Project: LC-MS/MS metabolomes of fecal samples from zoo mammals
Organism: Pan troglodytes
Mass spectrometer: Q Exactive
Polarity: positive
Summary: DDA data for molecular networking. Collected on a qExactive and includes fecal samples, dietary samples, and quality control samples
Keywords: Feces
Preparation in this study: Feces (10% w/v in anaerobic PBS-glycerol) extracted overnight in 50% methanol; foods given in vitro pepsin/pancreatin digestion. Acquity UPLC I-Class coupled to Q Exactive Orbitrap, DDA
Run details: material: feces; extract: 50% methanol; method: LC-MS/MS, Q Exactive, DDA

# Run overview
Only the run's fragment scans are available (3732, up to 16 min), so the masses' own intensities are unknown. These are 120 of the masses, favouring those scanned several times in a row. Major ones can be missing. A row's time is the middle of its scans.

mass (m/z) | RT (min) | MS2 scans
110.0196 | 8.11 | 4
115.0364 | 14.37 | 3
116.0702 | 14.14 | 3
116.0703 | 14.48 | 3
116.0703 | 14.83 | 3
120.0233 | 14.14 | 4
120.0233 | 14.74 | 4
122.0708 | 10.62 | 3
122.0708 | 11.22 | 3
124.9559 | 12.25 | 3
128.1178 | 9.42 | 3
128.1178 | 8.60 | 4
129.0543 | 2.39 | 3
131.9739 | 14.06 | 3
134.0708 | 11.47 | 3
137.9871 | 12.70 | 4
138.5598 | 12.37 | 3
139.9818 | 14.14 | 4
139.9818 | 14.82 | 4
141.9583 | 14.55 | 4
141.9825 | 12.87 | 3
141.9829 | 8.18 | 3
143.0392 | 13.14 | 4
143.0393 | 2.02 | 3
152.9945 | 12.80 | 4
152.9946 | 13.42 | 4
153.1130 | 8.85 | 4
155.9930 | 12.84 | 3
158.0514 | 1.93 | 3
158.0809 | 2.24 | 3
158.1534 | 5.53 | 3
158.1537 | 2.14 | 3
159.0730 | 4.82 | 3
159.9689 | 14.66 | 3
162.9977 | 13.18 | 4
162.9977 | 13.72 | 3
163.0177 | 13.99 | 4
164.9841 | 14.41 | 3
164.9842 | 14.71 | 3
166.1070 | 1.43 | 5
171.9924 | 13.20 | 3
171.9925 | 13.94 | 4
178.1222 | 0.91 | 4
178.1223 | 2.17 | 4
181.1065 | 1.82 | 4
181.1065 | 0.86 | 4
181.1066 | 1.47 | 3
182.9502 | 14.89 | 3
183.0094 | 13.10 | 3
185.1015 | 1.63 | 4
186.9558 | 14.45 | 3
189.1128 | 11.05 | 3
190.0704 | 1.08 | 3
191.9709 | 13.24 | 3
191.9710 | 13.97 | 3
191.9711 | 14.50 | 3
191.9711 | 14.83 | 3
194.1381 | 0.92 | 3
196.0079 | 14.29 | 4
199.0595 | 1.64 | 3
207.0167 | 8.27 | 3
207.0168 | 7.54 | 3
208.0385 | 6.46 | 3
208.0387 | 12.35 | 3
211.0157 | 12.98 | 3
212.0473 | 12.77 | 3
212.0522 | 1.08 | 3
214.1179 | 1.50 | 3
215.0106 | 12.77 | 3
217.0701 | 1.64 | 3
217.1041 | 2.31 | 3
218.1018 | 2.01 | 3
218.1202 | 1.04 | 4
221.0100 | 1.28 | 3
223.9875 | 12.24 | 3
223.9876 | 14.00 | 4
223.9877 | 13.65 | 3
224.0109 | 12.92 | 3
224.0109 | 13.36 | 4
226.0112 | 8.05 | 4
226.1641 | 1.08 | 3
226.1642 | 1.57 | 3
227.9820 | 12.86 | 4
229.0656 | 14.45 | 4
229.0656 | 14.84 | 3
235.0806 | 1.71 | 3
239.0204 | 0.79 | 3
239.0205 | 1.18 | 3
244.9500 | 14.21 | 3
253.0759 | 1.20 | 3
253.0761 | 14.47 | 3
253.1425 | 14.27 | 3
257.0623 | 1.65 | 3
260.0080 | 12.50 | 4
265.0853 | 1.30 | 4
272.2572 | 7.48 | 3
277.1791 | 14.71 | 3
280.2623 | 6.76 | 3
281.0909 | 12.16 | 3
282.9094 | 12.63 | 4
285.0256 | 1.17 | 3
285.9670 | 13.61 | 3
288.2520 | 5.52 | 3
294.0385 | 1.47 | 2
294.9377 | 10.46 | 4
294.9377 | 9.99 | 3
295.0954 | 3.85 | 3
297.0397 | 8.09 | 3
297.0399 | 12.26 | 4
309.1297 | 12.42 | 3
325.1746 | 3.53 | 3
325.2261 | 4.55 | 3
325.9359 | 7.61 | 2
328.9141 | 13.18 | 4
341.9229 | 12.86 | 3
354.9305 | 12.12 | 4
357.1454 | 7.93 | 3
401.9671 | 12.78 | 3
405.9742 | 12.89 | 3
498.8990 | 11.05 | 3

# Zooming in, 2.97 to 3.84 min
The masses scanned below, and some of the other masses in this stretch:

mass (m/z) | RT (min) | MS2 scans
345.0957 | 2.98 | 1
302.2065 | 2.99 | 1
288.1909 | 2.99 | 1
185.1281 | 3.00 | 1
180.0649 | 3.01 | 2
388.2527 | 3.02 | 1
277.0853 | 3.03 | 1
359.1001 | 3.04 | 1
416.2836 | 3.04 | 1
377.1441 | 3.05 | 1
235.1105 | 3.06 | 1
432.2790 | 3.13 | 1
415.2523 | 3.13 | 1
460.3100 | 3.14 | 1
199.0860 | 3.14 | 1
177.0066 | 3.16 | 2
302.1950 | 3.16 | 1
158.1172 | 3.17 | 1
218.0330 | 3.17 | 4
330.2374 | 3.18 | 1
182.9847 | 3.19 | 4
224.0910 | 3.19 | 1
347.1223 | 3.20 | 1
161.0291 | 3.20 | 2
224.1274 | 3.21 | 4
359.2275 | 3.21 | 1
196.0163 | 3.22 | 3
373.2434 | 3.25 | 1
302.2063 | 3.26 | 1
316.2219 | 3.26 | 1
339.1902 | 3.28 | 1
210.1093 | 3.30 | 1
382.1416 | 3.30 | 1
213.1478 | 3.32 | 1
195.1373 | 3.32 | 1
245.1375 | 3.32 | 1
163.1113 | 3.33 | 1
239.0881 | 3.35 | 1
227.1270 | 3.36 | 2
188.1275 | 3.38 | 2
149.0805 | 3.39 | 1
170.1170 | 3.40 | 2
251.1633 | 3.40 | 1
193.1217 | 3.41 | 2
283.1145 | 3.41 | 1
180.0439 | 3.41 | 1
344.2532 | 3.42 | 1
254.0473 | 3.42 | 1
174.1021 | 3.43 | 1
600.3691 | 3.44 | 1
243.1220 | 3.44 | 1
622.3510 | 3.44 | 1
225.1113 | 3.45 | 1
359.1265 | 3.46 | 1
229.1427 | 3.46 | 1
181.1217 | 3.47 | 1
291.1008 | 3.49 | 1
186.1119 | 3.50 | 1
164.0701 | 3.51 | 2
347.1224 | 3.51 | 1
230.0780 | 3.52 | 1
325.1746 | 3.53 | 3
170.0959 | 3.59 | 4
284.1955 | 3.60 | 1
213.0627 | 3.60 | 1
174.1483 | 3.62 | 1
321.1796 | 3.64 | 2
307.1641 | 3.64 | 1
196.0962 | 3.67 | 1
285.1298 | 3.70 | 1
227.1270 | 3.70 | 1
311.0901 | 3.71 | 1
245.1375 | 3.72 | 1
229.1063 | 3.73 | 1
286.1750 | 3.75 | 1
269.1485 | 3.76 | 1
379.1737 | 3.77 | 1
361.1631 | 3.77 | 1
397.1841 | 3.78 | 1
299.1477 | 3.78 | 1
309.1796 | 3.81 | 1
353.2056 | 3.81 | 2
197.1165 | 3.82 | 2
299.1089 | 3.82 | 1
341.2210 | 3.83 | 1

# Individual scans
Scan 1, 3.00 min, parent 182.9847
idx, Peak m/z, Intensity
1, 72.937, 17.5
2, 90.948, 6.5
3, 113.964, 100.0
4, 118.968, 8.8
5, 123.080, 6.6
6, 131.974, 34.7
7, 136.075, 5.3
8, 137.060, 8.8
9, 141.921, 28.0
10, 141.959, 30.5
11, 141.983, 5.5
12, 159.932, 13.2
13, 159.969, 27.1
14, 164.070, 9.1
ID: Reads as inorganic or metal-containing ion.

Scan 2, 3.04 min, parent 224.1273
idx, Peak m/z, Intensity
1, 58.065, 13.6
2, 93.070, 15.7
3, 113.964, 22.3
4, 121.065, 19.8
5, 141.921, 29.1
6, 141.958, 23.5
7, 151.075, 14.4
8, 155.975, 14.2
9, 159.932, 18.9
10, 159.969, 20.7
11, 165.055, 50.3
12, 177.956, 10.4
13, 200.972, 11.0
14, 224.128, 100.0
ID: Ion formula C12H18NO3+; adduct and structure open. A better scan would help confirm this.

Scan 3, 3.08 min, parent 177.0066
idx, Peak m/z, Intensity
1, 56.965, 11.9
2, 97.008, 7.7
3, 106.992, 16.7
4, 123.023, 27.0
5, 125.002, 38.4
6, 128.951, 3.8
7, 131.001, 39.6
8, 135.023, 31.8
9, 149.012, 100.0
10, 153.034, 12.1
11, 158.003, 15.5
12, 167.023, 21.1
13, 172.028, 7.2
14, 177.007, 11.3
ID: Likely calcium adduct ion: CaC5H8NO2Na+.

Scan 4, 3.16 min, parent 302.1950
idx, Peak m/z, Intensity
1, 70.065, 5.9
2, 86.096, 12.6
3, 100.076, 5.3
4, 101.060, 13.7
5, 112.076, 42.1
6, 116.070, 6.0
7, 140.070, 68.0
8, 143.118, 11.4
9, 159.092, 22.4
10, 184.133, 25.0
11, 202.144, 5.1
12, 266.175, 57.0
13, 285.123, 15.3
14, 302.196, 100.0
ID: Likely formula C15H27NO5 ([M+H]+, ion C15H28NO5+).
Peak assignments:
m/z 302.196 precursor
m/z 266.175 C15H24NO3+ (2 H2O lost)
m/z 202.144 C10H20NO3+ (C5H8O2 lost)
m/z 184.133 C10H18NO2+ (C5H10O3 lost)
m/z 140.070 C7H10NO2+ (C8H18O3 lost)
m/z 116.070 C5H10NO2+ (C10H18O3 lost)
m/z 112.076 C6H10NO+ (C9H18O4 lost)
m/z 101.060 C5H9O2+
m/z 100.076 C5H10NO+
m/z 86.096 C5H12N+
m/z 70.065 C4H8N+

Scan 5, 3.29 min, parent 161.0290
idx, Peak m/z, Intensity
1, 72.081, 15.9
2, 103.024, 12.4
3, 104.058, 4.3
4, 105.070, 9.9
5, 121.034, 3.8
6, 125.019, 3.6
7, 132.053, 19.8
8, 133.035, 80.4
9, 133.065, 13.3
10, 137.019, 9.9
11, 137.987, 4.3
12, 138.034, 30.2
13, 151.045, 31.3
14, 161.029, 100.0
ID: Likely magnesium adduct ion: MgC4H9O5+.

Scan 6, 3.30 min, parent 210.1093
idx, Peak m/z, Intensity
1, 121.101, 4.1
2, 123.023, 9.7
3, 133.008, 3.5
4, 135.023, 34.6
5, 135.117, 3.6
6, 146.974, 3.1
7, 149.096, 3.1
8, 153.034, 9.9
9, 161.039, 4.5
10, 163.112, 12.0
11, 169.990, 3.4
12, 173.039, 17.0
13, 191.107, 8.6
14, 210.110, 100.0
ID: Ion formula C9H17NNaO3+; adduct and structure open. Another ion of the same compound would help confirm this.

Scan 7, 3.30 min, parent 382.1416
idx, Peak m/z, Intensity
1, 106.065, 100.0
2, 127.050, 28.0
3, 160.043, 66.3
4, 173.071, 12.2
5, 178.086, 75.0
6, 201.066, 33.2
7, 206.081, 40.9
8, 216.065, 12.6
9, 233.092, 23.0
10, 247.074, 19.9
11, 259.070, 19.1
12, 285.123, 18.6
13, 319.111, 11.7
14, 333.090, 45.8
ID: Likely formula C17H23N3O5S ([M+H]+, ion C17H24N3O5S+). Class: Carboxylic acids and derivatives.
Possible structures for C17H23N3O5S [M+H]+ (probability):
COC(=O)C(NC(=O)C(N)c1ccccc1)C1NC(C(=O)O)C(C)(C)S1 (in silico): 14%
not listed: 86%
Peak assignments:
m/z 333.090 C16H17N2O4S+
m/z 319.111 C16H19N2O3S+ (CH5NO2 lost)
m/z 285.123 C16H17N2O3+
m/z 247.074 C9H15N2O4S+ (C8H9NO lost)
m/z 233.092 C12H13N2O3+ (C5H11NO2S lost)
m/z 206.081 C11H12NO3+ (C6H12N2O2S lost)
m/z 201.066 C11H9N2O2+ (C6H15NO3S lost)
m/z 178.086 C10H12NO2+
m/z 173.071 C10H9N2O+
m/z 160.043 C6H10NO2S+
m/z 127.050 C5H7N2O2+
m/z 106.065 C7H8N+

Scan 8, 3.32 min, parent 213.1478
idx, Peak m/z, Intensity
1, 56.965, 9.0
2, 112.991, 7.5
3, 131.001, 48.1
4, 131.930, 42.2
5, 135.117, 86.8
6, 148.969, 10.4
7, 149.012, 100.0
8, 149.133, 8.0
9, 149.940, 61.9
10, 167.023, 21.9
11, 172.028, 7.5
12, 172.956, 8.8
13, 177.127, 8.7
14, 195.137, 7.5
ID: Ion formula C12H21O3+; adduct and structure open. A better scan would help confirm this. Much of the strong signal is not assigned to this ion.

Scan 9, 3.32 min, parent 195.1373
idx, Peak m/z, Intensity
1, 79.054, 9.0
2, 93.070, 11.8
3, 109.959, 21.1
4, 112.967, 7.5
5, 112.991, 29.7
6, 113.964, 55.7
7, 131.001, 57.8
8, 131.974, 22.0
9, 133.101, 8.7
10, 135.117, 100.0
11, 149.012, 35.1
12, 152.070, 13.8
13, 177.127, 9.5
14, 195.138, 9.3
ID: Likely formula C12H18O2 ([M+H]+, ion C12H19O2+). Much of the strong signal is not assigned to this ion.

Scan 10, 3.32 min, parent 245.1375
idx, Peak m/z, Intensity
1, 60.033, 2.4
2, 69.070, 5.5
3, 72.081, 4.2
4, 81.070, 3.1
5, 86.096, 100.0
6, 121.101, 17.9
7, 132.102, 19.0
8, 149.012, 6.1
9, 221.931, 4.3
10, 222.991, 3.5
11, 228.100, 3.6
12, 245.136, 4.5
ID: Small ions: 121.101 C9H13+, 86.096 C5H12N+, 69.070 C5H9+.

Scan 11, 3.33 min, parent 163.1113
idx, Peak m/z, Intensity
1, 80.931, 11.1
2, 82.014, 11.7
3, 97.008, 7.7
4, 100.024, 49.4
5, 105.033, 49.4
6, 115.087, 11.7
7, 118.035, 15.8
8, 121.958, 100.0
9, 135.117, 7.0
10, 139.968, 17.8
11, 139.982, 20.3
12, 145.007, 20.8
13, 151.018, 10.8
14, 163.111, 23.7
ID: Ion formula C11H15O+; adduct and structure open. Possibly formed in the source. Much of the strong signal is not assigned to this ion.

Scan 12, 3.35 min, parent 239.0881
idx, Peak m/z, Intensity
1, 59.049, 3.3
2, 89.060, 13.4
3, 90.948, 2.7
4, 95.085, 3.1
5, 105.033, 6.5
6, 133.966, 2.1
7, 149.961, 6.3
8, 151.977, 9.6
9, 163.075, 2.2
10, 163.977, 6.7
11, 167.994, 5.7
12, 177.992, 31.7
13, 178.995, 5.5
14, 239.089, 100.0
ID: Ion formula probably C10H16NaO5+. The call may need more than this one scan.

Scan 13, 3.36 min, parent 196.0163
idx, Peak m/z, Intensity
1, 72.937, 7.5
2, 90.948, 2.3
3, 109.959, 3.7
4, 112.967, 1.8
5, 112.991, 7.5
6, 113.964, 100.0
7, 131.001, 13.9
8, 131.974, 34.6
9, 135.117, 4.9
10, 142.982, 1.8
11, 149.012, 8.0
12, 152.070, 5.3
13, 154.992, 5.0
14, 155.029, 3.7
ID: Likely iron adduct ion: FeC6H10N3O+.

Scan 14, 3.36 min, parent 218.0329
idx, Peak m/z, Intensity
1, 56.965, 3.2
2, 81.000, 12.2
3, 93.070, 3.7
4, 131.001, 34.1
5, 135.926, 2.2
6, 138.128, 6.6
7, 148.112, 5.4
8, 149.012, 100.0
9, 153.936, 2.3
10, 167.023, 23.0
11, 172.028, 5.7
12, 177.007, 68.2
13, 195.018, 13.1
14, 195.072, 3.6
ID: Reads as metal adduct ion.

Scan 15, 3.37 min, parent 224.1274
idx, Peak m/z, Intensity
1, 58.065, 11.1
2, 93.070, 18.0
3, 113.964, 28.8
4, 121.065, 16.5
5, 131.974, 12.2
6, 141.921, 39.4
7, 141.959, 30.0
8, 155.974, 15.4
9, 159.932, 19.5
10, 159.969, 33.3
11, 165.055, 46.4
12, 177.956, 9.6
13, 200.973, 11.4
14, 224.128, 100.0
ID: Ion formula C12H18NO3+; adduct and structure open. A better scan would help confirm this.

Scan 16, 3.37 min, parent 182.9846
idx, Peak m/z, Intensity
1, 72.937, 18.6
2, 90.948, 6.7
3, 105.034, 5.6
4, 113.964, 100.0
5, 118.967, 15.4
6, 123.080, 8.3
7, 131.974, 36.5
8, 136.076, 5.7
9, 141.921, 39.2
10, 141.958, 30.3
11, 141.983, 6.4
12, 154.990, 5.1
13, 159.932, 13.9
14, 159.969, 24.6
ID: Reads as inorganic or metal-containing ion.

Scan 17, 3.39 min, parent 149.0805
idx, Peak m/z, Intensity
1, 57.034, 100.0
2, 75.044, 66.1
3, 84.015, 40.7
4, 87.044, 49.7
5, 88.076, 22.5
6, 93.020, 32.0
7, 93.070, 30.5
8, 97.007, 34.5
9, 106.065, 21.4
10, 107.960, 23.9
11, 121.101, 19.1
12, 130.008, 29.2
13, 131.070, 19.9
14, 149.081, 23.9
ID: Ion formula C6H13O4+; adduct and structure open.

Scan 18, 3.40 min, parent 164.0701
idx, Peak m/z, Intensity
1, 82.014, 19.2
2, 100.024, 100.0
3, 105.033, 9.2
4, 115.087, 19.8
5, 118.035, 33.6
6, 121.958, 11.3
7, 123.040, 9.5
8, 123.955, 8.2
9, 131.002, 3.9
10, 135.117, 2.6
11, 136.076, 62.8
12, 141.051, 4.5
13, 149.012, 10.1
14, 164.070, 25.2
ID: Ion formula C9H10NO2+; adduct and structure open. Another ion of the same compound would help confirm this. Much of the strong signal is not assigned to this ion.

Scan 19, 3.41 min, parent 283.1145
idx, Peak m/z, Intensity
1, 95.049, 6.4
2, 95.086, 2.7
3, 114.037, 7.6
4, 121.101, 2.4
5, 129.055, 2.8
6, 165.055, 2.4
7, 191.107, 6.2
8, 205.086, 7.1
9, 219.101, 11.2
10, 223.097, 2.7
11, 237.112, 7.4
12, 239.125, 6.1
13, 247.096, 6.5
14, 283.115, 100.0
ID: Ion formula probably C12H20NaO6+. Another ion of the same compound would help confirm this.
Peak assignments:
m/z 283.115 precursor
m/z 239.125 C11H20NaO4+ (CO2 lost)
m/z 223.097 C12H15O4+
m/z 205.086 C12H13O3+
m/z 191.107 C12H15O2+
m/z 165.055 C9H9O3+
m/z 129.055 C6H9O3+ (C6H11NaO3 lost)
m/z 121.101 C9H13+ (C3H7NaO6 lost)
m/z 95.086 C7H11+ (C5H9NaO6 lost)
m/z 95.049 C6H7O+ (C6H13NaO5 lost)

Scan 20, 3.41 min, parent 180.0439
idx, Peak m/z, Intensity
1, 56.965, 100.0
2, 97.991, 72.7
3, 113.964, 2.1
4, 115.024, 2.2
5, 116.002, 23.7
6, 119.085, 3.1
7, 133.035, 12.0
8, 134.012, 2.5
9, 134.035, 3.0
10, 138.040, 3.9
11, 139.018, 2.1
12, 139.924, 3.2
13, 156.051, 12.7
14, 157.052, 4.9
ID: Likely calcium adduct ion: CaC6H10N3O+.

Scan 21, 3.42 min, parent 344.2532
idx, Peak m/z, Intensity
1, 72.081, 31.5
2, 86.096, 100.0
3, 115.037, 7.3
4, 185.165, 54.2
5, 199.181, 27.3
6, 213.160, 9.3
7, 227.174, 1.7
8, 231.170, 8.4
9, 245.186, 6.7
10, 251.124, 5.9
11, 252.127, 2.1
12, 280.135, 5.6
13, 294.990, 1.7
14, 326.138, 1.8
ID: [M+H]+ of C17H33N3O4; a weak lead is Val-Leu-Ile, CCC(C)C(NC(=O)C(CC(C)C)NC(=O)C(N)C(C)C)C(=O)O or something close to it. Class: Polypeptides.
Peak assignments:
m/z 245.186 C12H25N2O3+ (C5H9NO lost)
m/z 231.170 C11H23N2O3+ (C6H11NO lost)
m/z 213.160 C11H21N2O2+ (C6H13NO2 lost)
m/z 199.181 C11H23N2O+ (C6H11NO3 lost)
m/z 185.165 C10H21N2O+ (C7H13NO3 lost)
m/z 86.096 C5H12N+
m/z 72.081 C4H10N+

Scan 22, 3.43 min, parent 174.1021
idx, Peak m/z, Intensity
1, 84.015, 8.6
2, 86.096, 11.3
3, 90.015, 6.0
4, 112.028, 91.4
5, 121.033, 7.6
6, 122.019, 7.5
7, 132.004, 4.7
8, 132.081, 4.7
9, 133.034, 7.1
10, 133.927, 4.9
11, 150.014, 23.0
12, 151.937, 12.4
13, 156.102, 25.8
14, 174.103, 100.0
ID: Small ions: 132.081 C9H10N+.

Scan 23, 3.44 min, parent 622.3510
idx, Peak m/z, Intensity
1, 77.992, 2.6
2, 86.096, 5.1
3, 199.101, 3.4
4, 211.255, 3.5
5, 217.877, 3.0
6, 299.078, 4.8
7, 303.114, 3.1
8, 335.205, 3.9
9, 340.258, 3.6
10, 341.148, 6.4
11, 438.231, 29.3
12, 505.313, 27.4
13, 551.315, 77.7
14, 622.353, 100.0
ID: Likely formula C27H49N7O8 ([M+Na]+, ion C27H49N7NaO8+). Another ion of the same compound would help confirm this.
Peak assignments:
m/z 622.353 precursor
m/z 551.315 C24H44N6NaO7+ (C3H5NO lost)
m/z 505.313 C25H41N6O5+
m/z 299.078 C14H11N4O4+
m/z 86.096 C5H12N+

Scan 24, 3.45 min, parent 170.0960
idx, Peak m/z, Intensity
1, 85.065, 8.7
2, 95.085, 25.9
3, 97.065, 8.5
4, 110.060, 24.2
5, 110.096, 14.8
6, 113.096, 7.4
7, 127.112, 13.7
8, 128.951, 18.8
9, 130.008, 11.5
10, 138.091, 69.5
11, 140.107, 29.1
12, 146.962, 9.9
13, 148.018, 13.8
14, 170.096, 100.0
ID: Ion formula probably C12H12N+. A better scan would help confirm this.

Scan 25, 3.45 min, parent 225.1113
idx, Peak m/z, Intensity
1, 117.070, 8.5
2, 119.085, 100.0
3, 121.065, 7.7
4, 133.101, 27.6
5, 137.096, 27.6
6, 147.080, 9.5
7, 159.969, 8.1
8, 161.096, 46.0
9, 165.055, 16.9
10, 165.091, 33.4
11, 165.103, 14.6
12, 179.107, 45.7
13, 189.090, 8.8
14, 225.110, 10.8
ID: Likely formula C12H16O4 ([M+H]+, ion C12H17O4+).
Peak assignments:
m/z 225.110 precursor
m/z 189.090 C12H13O2+ (2 H2O lost)
m/z 179.107 C11H15O2+ (CH2O2 lost)
m/z 165.091 C10H13O2+ (C2H4O2 lost)
m/z 165.055 C9H9O3+ (C3H8O lost)
m/z 161.096 C11H13O+ (CH2O2 + H2O lost)
m/z 147.080 C10H11O+ (C2H6O3 lost)
m/z 137.096 C9H13O+ (C3H4O3 lost)
m/z 133.101 C10H13+ (C2H4O4 lost)
m/z 121.065 C8H9O+ (C4H8O3 lost)
m/z 119.085 C9H11+ (C3H6O4 lost)
m/z 117.070 C9H9+ (C3H8O4 lost)

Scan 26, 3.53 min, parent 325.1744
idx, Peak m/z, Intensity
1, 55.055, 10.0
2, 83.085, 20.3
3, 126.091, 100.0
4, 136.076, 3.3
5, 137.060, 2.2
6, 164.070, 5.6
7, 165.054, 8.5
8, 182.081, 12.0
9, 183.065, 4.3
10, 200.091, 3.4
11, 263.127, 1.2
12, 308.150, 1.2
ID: Ion formula probably C16H25N2O5+.
Peak assignments:
m/z 183.065 C9H11O4+ (C7H14N2O lost)
m/z 182.081 C9H12NO3+ (C7H13NO2 lost)
m/z 165.054 C9H9O3+ (C7H16N2O2 lost)
m/z 164.070 C9H10NO2+ (C7H15NO3 lost)
m/z 126.091 C7H12NO+ (C9H13NO4 lost)
m/z 83.085 C6H11+
m/z 55.055 C4H7+

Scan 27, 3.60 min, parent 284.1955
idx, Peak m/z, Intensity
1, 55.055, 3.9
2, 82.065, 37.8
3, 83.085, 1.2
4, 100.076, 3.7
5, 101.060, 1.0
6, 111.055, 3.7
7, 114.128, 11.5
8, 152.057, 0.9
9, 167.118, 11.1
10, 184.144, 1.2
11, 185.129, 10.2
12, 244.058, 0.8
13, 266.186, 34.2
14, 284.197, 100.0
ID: Ion formula probably C14H26N3O3+.
Peak assignments:
m/z 284.197 precursor
m/z 266.186 C14H24N3O2+ (H2O lost)
m/z 185.129 C9H17N2O2+ (C5H9NO lost)
m/z 167.118 C9H15N2O+ (C5H11NO2 lost)
m/z 114.128 C7H16N+ (C7H10N2O3 lost)
m/z 111.055 C5H7N2O+ (C9H19NO2 lost)
m/z 100.076 C5H10NO+ (C9H16N2O2 lost)
m/z 82.065 C5H8N+
m/z 55.055 C4H7+

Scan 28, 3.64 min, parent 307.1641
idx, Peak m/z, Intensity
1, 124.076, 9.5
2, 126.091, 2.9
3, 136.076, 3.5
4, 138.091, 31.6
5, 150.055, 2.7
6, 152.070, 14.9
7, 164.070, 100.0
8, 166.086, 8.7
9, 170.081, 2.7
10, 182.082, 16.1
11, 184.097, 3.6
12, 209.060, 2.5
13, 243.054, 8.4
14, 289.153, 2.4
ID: Ion formula C16H23N2O4+; adduct and structure open.
Peak assignments:
m/z 182.082 C9H12NO3+ (C7H11NO lost)
m/z 166.086 C9H12NO2+ (C7H11NO2 lost)
m/z 164.070 C9H10NO2+ (C7H13NO2 lost)
m/z 152.070 C8H10NO2+ (C8H13NO2 lost)
m/z 138.091 C8H12NO+ (C8H11NO3 lost)
m/z 124.076 C7H10NO+ (C9H13NO3 lost)

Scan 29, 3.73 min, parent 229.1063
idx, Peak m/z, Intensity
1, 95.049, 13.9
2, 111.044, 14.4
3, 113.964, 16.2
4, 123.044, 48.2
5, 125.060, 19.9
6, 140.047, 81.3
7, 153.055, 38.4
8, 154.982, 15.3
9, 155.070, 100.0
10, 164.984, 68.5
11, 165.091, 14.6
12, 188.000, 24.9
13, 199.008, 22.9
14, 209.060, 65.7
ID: Likely formula C11H16O5 ([M+H]+, ion C11H17O5+).
Possible structures for C11H16O5 [M+H]+ (probability):
3-(2,6-dimethoxyphenoxy)propane-1,2-diol, COc1cccc(OC)c1OCC(O)CO: 48%
3-(2,3-dimethoxyphenoxy)propane-1,2-diol, COc1cccc(OCC(O)CO)c1OC: 5%
not listed: 47%
Peak assignments:
m/z 165.091 C10H13O2+ (CH2O2 + H2O lost)
m/z 155.070 C8H11O3+ (C3H6O2 lost)
m/z 153.055 C8H9O3+ (C3H8O2 lost)
m/z 140.047 C7H8O3+•
m/z 125.060 C7H9O2+ (C4H8O3 lost)
m/z 123.044 C7H7O2+ (C4H10O3 lost)
m/z 111.044 C6H7O2+ (C5H10O3 lost)
m/z 95.049 C6H7O+ (C5H10O4 lost)

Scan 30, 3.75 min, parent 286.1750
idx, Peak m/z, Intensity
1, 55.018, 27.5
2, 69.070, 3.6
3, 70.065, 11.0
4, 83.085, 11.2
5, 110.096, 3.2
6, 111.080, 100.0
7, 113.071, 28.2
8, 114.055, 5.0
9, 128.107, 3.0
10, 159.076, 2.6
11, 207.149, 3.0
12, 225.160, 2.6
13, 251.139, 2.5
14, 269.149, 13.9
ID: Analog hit: a known compound | NC(=O)NCCCC(NCc1ccco1)C(=O)O | [M+H]+ | delta +30.0470 | +C2H6. Likely C13H23N3O4, observed as [M+H]+. Treat the relationship as a lead only.
Peak assignments:
m/z 269.149 C13H21N2O4+ (NH3 lost)
m/z 225.160 C12H21N2O2+ (CH3NO2 lost)
m/z 159.076 C6H11N2O3+ (C7H13NO lost)
m/z 128.107 C7H14NO+ (C6H10N2O3 lost)
m/z 114.055 C5H8NO2+ (C8H16N2O2 lost)
m/z 113.071 C5H9N2O+ (C8H15NO3 lost)
m/z 111.080 C7H11O+ (C6H13N3O3 lost)
m/z 83.085 C6H11+
m/z 70.065 C4H8N+

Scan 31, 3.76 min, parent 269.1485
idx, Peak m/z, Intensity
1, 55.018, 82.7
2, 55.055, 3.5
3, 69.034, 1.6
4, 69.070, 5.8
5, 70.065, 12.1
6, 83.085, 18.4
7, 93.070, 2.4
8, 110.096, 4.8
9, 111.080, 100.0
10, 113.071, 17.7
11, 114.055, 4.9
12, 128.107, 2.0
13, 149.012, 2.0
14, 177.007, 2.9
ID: Comes out with scan 30, and together they fit one molecule, C13H23N3O4, as [M+H]+ there and [M+H-NH3]+ here. The ion is then C13H21N2O4+.
Peak assignments:
m/z 114.055 C5H8NO2+ (C8H13NO2 lost)
m/z 113.071 C5H9N2O+ (C8H12O3 lost)
m/z 111.080 C7H11O+ (C6H10N2O3 lost)
m/z 110.096 C7H12N+ (C6H9NO4 lost)
m/z 83.085 C6H11+ (C7H10N2O4 lost)
m/z 70.065 C4H8N+ (C9H13NO4 lost)
m/z 69.070 C5H9+
m/z 55.018 C3H3O+

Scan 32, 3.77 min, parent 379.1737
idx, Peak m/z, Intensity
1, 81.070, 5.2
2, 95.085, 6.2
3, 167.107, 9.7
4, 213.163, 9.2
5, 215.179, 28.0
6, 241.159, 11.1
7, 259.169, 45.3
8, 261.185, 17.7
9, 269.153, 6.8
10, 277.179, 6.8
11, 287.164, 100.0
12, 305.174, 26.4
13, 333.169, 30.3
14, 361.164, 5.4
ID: Likely formula C20H26O7 ([M+H]+, ion C20H27O7+).
Possible structures for C20H26O7 [M+H]+ (probability):
gibberellin A17, C=C1CC23CC1(O)CCC2C1(C(=O)O)CCCC(C)(C(=O)O)C1C3C(=O)O: 8%
Viburspiran, CCCCCC1C2C(=O)OC(=O)C23CCC12C(=O)OC(=O)C2CC(C)C3O: 8%
not listed: 84%
Peak assignments:
m/z 361.164 C20H25O6+ (H2O lost)
m/z 333.169 C19H25O5+ (CH2O2 lost)
m/z 305.174 C18H25O4+ (C2H2O3 lost)
m/z 287.164 C18H23O3+ (C2H4O4 lost)
m/z 277.179 C17H25O3+ (C3H2O4 lost)
m/z 269.153 C18H21O2+ (C2H6O5 lost)
m/z 261.185 C17H25O2+ (C3H2O5 lost)
m/z 259.169 C17H23O2+ (C3H4O5 lost)
m/z 241.159 C17H21O+ (C3H6O6 lost)
m/z 215.179 C16H23+ (C4H4O7 lost)
m/z 213.163 C16H21+ (C4H6O7 lost)
m/z 167.107 C10H15O2+
m/z 95.085 C7H11+
m/z 81.070 C6H9+

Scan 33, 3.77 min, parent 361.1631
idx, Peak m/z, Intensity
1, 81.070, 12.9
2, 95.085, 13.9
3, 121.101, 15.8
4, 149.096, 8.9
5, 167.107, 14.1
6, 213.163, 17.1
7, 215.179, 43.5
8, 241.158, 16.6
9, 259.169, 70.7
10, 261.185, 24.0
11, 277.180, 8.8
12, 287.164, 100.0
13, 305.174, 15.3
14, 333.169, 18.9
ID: Comes out with scan 32, and together they fit one molecule, C20H26O7, as [M+H]+ there and [M+H-H2O]+ here. The ion is then C20H25O6+.
Peak assignments:
m/z 333.169 C19H25O5+ (CO lost)
m/z 305.174 C18H25O4+ (C2O2 lost)
m/z 287.164 C18H23O3+ (C2H2O3 lost)
m/z 277.180 C17H25O3+ (C3O3 lost)
m/z 261.185 C17H25O2+ (C3O4 lost)
m/z 259.169 C17H23O2+ (C3H2O4 lost)
m/z 241.158 C17H21O+ (C3H4O5 lost)
m/z 215.179 C16H23+ (C4H2O6 lost)
m/z 213.163 C16H21+ (C4H4O6 lost)
m/z 167.107 C10H15O2+ (C10H10O4 lost)
m/z 149.096 C10H13O+
m/z 121.101 C9H13+
m/z 95.085 C7H11+
m/z 81.070 C6H9+

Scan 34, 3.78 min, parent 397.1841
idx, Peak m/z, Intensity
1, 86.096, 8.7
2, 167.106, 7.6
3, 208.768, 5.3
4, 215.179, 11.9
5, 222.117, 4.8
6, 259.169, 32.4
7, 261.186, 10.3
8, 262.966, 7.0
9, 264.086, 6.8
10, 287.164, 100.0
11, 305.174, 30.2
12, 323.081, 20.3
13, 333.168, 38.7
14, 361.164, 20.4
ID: Likely formula C20H28O8 ([M+H]+, ion C20H29O8+).
Peak assignments:
m/z 361.164 C20H25O6+ (2 H2O lost)
m/z 305.174 C18H25O4+ (C2H4O4 lost)
m/z 287.164 C18H23O3+ (C2H6O5 lost)
m/z 259.169 C17H23O2+ (C3H6O6 lost)
m/z 215.179 C16H23+ (C4H6O8 lost)
m/z 167.106 C10H15O2+

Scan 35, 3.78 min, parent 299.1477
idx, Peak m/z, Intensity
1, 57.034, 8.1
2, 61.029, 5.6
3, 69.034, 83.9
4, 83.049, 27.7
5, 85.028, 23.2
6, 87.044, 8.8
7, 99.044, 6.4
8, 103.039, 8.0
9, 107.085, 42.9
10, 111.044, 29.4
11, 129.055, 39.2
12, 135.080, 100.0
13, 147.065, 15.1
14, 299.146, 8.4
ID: Likely formula C15H22O6 ([M+H]+, ion C15H23O6+).
Possible structures for C15H22O6 [M+H]+ (probability):
Cc1ccc(C2OCC(O)C(C(O)C(O)CO)O2)cc1C: 14%
Cc1ccc(C2OC(CO)C(O)C(C(O)CO)O2)cc1C: 11%
Cc1ccc(C2OCC(O)C(C(O)C(O)CO)O2)c(C)c1: 5%
not listed: 70%
Peak assignments:
m/z 299.146 precursor
m/z 147.065 C6H11O4+ (C9H12O2 lost)
m/z 135.080 C9H11O+ (C6H12O5 lost)
m/z 129.055 C6H9O3+ (C9H14O3 lost)
m/z 111.044 C6H7O2+ (C9H16O4 lost)
m/z 107.085 C8H11+ (C7H12O6 lost)
m/z 103.039 C4H7O3+ (C11H16O3 lost)
m/z 99.044 C5H7O2+
m/z 87.044 C4H7O2+
m/z 85.028 C4H5O2+
m/z 83.049 C5H7O+
m/z 69.034 C4H5O+
m/z 61.029 C2H5O2+
m/z 57.034 C3H5O+

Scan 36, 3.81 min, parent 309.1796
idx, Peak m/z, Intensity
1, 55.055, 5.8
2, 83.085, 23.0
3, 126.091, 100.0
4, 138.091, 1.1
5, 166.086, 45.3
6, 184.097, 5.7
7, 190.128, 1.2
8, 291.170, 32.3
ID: C16H25N2O4+ fits the precursor's mass; [M+H]+ of C16H24N2O4. Structure not assigned.
Peak assignments:
m/z 291.170 C16H23N2O3+ (H2O lost)
m/z 184.097 C9H14NO3+ (C7H11NO lost)
m/z 166.086 C9H12NO2+ (C7H13NO2 lost)
m/z 126.091 C7H12NO+ (C9H13NO3 lost)
m/z 83.085 C6H11+
m/z 55.055 C4H7+

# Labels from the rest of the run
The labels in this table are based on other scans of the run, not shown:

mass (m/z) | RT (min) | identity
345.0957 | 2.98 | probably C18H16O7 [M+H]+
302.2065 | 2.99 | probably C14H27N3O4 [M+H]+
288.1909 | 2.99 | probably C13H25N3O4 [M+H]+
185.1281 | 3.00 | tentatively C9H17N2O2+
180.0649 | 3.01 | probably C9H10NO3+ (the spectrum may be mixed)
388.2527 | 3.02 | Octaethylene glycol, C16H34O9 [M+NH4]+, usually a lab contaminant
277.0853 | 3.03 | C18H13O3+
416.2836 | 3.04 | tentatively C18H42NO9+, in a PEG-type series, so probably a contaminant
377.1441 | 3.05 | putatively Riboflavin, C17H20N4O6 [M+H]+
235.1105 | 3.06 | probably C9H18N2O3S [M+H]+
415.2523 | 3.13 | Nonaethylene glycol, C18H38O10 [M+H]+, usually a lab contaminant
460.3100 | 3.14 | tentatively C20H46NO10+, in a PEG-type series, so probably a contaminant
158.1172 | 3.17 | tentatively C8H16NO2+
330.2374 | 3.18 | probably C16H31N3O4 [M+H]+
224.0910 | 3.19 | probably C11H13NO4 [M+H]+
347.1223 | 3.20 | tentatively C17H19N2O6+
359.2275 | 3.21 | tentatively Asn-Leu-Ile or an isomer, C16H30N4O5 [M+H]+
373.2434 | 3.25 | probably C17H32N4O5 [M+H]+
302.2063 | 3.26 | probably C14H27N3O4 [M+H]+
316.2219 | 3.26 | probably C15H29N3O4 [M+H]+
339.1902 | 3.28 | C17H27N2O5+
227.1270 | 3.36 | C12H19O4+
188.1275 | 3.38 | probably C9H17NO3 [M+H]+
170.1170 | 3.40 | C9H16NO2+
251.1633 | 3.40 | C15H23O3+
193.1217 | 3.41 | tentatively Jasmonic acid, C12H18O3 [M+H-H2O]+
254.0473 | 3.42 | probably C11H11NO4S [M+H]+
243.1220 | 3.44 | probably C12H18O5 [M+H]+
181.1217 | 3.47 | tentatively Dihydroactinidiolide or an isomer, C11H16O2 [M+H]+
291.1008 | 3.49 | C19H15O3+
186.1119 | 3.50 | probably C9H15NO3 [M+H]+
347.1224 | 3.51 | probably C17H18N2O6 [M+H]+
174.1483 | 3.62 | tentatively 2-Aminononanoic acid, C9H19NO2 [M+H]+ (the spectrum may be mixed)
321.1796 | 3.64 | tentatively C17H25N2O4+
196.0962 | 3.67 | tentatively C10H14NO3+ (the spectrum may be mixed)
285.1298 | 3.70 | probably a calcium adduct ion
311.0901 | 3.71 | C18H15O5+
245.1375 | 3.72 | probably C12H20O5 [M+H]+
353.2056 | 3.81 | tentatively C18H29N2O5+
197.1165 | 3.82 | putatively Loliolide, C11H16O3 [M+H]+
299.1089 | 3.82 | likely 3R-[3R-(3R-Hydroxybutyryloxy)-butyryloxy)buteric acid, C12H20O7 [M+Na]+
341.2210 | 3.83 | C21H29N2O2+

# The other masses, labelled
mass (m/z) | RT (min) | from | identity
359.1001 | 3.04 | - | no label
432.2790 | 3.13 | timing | probably [M+NH4]+ of the molecule that gives 415.2523 (Nonaethylene glycol), usually a lab contaminant
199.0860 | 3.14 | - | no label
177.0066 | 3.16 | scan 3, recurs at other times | probably a calcium adduct ion (perhaps background, or a peak's tail)
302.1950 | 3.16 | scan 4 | probably C15H27NO5 [M+H]+
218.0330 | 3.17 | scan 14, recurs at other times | probably a metal adduct ion (perhaps background, or a peak's tail)
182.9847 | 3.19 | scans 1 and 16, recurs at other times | probably an inorganic or metal-containing ion (perhaps background, or a peak's tail)
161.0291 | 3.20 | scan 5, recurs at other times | probably a magnesium adduct ion (perhaps background, or a peak's tail)
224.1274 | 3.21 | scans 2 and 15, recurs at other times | probably C12H18NO3+ (perhaps background, or a peak's tail)
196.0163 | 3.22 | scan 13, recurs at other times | probably an iron adduct ion (perhaps background, or a peak's tail)
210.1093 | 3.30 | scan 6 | probably C9H17NNaO3+
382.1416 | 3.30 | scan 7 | probably C17H23N3O5S [M+H]+
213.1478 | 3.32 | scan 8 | probably C12H21O3+ (the spectrum may be mixed)
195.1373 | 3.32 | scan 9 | probably C12H18O2 [M+H]+ (the spectrum may be mixed)
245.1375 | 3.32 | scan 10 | no label
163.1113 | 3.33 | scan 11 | probably C11H15O+ (the spectrum may be mixed)
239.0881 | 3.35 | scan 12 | tentatively C10H16NaO5+
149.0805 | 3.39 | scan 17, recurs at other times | probably C6H13O4+ (perhaps background, or a peak's tail)
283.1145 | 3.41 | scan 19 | tentatively C12H20NaO6+
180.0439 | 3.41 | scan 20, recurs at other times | probably a calcium adduct ion (perhaps background, or a peak's tail)
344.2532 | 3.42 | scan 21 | tentatively Val-Leu-Ile or an isomer, C17H33N3O4 [M+H]+
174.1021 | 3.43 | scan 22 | no label
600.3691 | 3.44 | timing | probably [M+H]+ of the molecule that gives 622.3510 (C27H49N7O8)
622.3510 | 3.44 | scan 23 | probably C27H49N7O8 [M+Na]+
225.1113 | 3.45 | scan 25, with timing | probably [M+H-H2O]+ of the molecule that gives 243.1220 (C12H18O5)
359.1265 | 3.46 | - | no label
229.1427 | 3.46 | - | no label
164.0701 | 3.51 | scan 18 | probably C9H10NO2+ (the spectrum may be mixed)
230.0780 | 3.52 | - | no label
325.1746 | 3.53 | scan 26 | tentatively C16H25N2O5+
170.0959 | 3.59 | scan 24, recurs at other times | tentatively C12H12N+ (perhaps background, or a peak's tail)
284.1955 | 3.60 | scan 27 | tentatively C14H26N3O3+
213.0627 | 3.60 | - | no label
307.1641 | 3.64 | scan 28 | C16H23N2O4+
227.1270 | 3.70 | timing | probably [M+H-H2O]+ of the molecule that gives 245.1375 (C12H20O5)
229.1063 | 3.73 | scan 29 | probably C11H16O5 [M+H]+
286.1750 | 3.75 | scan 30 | probably C13H23N3O4 [M+H]+
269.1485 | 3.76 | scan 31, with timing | probably [M+H-NH3]+ of the molecule that gives 286.1750 (C13H23N3O4)
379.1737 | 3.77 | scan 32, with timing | probably [M+H-H2O]+ of the molecule that gives 397.1841 (C20H28O8)
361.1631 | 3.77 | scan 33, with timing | probably [M+H-2H2O]+ of the molecule that gives 397.1841 (C20H28O8)
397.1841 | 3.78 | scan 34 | probably C20H28O8 [M+H]+
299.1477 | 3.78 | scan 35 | probably C15H22O6 [M+H]+
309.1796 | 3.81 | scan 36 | probably C16H24N2O4 [M+H]+

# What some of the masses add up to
- At 3.13 min, 2 masses probably come from one molecule, Nonaethylene glycol (C18H38O10), usually a lab contaminant: 415.2523 [M+H]+ and 432.2790 [M+NH4]+.
- At 3.44 min, 2 masses probably come from one molecule, C12H18O5: 243.1220 [M+H]+ and 225.1113 [M+H-H2O]+.
- At 3.44 min, 2 masses probably come from one molecule, C27H49N7O8: 622.3510 [M+Na]+ and 600.3691 [M+H]+.
- At 3.72 min, 2 masses probably come from one molecule, C12H20O5: 245.1375 [M+H]+ and 227.1270 [M+H-H2O]+.
- At 3.75 min, 2 masses probably come from one molecule, C13H23N3O4: 286.1750 [M+H]+ and 269.1485 [M+H-NH3]+.
- At 3.78 min, 3 masses probably come from one molecule, C20H28O8: 397.1841 [M+H]+, 379.1737 [M+H-H2O]+ and 361.1631 [M+H-2H2O]+.